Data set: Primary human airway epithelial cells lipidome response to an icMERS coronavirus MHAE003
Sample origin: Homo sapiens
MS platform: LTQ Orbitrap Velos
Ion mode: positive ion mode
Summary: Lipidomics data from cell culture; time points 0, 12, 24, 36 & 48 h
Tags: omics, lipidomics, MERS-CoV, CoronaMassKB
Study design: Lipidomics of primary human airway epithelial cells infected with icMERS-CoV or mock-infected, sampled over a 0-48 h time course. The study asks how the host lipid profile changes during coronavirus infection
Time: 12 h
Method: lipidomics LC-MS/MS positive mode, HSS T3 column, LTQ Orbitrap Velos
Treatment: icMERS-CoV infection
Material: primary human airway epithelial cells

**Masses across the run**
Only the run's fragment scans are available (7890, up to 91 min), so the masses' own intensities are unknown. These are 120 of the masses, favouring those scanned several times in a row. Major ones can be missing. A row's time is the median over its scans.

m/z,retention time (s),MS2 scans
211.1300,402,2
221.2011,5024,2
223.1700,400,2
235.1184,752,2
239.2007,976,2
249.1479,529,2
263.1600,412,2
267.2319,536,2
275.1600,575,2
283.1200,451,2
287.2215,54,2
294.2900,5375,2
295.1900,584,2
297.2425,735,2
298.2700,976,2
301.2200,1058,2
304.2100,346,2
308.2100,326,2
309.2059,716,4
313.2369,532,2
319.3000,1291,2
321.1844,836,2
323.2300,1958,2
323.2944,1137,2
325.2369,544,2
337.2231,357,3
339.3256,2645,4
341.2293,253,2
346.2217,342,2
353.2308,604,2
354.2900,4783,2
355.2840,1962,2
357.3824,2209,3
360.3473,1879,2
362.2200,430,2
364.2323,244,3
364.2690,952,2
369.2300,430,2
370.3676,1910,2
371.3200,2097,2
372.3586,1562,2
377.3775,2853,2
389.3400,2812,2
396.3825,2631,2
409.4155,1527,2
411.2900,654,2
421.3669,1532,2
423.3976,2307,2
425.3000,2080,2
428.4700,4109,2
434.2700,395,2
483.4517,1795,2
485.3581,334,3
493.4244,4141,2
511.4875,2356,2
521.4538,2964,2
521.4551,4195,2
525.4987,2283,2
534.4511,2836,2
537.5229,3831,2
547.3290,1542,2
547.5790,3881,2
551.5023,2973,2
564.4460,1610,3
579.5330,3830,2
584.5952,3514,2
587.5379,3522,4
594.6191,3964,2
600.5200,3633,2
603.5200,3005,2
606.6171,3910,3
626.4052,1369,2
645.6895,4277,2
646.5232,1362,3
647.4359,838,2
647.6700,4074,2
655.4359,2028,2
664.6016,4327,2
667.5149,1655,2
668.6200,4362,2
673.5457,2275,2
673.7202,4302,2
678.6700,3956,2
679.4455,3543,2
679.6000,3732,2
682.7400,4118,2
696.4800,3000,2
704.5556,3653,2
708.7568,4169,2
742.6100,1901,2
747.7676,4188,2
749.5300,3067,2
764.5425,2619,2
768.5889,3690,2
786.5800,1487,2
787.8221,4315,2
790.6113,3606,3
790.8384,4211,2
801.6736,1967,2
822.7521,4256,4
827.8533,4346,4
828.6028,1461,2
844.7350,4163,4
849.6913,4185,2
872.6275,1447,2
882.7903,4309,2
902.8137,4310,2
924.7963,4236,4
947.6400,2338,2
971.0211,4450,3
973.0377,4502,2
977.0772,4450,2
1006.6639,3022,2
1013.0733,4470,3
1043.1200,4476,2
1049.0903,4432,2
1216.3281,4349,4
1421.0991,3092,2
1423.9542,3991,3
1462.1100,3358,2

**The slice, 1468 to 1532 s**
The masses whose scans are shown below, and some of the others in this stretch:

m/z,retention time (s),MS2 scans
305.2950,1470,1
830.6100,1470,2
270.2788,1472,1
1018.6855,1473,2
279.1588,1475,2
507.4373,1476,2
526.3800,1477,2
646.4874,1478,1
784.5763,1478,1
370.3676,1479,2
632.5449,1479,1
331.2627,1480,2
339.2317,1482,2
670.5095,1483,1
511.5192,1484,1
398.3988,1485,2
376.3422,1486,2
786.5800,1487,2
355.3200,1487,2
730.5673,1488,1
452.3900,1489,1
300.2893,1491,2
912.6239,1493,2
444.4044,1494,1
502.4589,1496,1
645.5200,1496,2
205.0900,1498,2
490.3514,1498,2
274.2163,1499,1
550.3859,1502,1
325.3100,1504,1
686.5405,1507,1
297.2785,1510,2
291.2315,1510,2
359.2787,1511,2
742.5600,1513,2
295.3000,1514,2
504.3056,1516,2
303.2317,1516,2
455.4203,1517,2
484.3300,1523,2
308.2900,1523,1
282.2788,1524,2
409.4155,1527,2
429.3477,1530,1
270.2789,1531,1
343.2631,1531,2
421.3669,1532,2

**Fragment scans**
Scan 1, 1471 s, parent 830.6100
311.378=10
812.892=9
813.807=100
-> Best ion formula, uncertain: C42H86NO14+. What was isolated is the M+2 isotope of that ion.

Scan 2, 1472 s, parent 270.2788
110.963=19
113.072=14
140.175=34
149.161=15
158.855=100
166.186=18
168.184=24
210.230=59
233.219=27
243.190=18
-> Best ion formula, uncertain: C17H36NO+. Some main peaks are unassigned, so the spectrum may be mixed.

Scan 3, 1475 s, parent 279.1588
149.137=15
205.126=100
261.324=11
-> Best ion formula, uncertain: C16H23O4+. A better scan would help confirm this. Some main peaks are unassigned, so the spectrum may be mixed.

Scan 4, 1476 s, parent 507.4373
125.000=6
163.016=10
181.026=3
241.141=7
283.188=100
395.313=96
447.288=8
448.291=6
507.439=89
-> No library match. Formula candidates: C30H60NaO4+, score 0.22.

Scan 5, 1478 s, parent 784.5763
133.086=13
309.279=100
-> C40H82NO13+; most likely C40H78O13 as [M+NH4]+. No structure assigned.
Peak formulas, by exact mass: 309.279 = C20H37O2+ | 133.086 = C6H13O3+
Candidates for C40H78O13 [M+NH4]+, with the chance of each: CCCCCCCCC=CCCCCCCCC(=O)OCCOCCOCCOCCOCCOCCOCCOCCOCCOCCOCCO (in silico) (18%) | not listed (82%)

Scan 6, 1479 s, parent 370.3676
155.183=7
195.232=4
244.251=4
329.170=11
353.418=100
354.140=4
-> Best ion formula, uncertain: C23H48NO2+. A better scan would help confirm this. Some main peaks are unassigned, so the spectrum may be mixed.

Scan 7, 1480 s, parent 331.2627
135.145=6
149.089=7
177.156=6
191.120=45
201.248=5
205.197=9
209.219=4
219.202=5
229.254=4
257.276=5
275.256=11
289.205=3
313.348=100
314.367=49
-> Best ion formula, uncertain: C22H35O2+. A better scan would help confirm this. Some main peaks are unassigned, so the spectrum may be mixed.

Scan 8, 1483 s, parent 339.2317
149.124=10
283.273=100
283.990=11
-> The ion is C23H31O2+. A better scan would help confirm this. Some main peaks are unassigned, so the spectrum may be mixed.

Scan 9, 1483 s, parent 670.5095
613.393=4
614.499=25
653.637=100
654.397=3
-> Likely inorganic or metal-containing ion. A better scan would help confirm this.

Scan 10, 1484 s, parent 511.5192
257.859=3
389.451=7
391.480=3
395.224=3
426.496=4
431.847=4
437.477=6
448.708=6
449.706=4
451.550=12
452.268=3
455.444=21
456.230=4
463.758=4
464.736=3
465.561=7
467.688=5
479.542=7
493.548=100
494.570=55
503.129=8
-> Best ion formula, uncertain: C32H67N2O2+. A better scan would help confirm this. Some main peaks are unassigned, so the spectrum may be mixed.

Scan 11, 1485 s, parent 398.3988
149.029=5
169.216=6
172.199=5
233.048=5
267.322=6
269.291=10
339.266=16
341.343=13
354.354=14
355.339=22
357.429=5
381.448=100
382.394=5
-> Best ion formula, uncertain: C25H52NO2+. Some main peaks are unassigned, so the spectrum may be mixed.

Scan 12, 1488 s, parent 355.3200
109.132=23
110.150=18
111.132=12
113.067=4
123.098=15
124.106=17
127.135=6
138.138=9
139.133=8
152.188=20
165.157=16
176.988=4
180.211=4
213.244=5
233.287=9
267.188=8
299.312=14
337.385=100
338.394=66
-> Best ion formula, uncertain: C22H43O3+. A better scan would help confirm this. Some main peaks are unassigned, so the spectrum may be mixed.

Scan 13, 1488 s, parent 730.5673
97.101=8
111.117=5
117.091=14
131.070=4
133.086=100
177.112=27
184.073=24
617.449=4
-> [M+NH4]+ of C37H76O12; a weak lead is CCCCCCCCCCCCCCCOCCOCCOCCOCCOCCOCCOCCOCCOCCOCCOCCO or something close to it.
Peak formulas, by exact mass: 177.112 = C8H17O4+ | 133.086 = C6H13O3+ | 131.070 = C6H11O3+ | 117.091 = C6H13O2+ | 111.117 = C8H15+ | 97.101 = C7H13+

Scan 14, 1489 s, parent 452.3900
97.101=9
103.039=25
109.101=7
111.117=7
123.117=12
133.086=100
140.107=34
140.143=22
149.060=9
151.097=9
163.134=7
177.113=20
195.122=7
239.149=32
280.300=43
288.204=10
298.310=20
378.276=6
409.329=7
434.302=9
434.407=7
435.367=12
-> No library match. No formula scored well. Small ions: 163.134 C8H19O3+, 140.143 C9H18N+, 140.107 C8H14NO+, 133.086 C6H13O3+, 123.117 C9H15+, 111.117 C8H15+, 109.101 C8H13+, 103.039 C4H7O3+, 97.101 C7H13+. Often a marker: 133.086 (polyethylene glycol unit); isomers are possible.

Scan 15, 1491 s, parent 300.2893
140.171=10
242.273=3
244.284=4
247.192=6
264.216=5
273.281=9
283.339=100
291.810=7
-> The ion is C18H38NO2+. Some main peaks are unassigned, so the spectrum may be mixed.

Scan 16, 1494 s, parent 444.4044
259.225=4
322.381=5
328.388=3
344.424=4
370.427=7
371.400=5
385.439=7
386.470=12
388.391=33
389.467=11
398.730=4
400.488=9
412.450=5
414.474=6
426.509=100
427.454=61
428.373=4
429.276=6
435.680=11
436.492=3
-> Best ion formula, uncertain: C26H54NO4+. A better scan would help confirm this. Some main peaks are unassigned, so the spectrum may be mixed.

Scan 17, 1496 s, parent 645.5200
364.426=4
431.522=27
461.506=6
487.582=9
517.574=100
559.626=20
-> Likely inorganic or metal-containing ion.

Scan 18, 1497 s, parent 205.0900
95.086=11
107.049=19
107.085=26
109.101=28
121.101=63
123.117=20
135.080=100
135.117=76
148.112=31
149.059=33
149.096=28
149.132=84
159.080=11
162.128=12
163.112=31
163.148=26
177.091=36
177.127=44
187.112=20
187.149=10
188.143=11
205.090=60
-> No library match. No formula scored well. Small ions: 123.117 C9H15+, 109.101 C8H13+, 95.086 C7H11+.

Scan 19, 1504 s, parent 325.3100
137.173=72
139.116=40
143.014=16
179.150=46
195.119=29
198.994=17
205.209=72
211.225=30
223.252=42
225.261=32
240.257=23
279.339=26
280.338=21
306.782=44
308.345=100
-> The ion is C21H41O2+. A better scan would help confirm this. Some main peaks are unassigned, so the spectrum may be mixed.

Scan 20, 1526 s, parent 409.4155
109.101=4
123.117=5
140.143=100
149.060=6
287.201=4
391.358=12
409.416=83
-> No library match. Formula candidates: C26H53N2O+, score 0.33. Small ions: 140.143 C9H18N+.

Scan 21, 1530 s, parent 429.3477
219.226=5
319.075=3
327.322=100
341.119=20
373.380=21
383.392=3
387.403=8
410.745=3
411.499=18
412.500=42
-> Best ion formula, uncertain: C27H45N2O2+. A better scan would help confirm this. Some main peaks are unassigned, so the spectrum may be mixed.

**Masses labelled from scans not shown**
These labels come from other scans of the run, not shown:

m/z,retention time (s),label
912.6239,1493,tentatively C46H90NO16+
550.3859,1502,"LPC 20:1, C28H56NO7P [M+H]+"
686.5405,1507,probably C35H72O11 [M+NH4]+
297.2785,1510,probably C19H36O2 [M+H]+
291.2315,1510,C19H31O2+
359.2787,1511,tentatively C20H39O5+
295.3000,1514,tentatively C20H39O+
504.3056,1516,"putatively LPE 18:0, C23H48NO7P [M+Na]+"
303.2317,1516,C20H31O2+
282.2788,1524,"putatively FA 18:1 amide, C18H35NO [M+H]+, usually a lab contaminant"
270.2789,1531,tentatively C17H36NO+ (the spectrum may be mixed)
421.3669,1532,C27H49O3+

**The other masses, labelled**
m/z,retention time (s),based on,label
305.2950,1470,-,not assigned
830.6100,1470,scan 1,perhaps an isotope peak of C42H86NO14+
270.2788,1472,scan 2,tentatively C17H36NO+ (the spectrum may be mixed)
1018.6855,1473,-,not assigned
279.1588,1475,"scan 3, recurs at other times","tentatively C16H23O4+ (the spectrum may be mixed) (perhaps background, or a peak's tail)"
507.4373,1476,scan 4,not assigned
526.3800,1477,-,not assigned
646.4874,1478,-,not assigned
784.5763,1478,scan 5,probably C40H78O13 [M+NH4]+
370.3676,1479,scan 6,tentatively C23H48NO2+ (the spectrum may be mixed)
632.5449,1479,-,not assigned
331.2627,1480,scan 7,tentatively C22H35O2+ (the spectrum may be mixed)
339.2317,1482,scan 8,probably C23H31O2+ (the spectrum may be mixed)
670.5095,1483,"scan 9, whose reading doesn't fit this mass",not assigned
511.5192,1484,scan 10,tentatively C32H67N2O2+ (the spectrum may be mixed)
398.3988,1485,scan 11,tentatively C25H52NO2+ (the spectrum may be mixed)
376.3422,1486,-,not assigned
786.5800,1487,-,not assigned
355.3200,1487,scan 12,tentatively C22H43O3+ (the spectrum may be mixed)
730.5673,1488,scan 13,"tentatively CCCCCCCCCCCCCCCOCCOCCOCCOCCOCCOCCOCCOCCOCCOCCOCCO or an isomer, C37H76O12 [M+NH4]+, usually a lab contaminant"
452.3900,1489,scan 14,not assigned
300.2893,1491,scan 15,probably C18H38NO2+ (the spectrum may be mixed)
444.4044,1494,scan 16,tentatively C26H54NO4+ (the spectrum may be mixed)
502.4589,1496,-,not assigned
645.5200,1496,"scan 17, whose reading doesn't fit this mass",not assigned
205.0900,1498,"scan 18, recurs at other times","not assigned (perhaps background, or a peak's tail)"
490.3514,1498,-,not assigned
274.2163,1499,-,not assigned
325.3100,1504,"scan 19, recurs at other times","probably C21H41O2+ (the spectrum may be mixed) (perhaps background, or a peak's tail)"
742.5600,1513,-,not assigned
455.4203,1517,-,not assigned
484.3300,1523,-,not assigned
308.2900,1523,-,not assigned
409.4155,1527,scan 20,not assigned
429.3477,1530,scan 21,tentatively C27H45N2O2+ (the spectrum may be mixed)
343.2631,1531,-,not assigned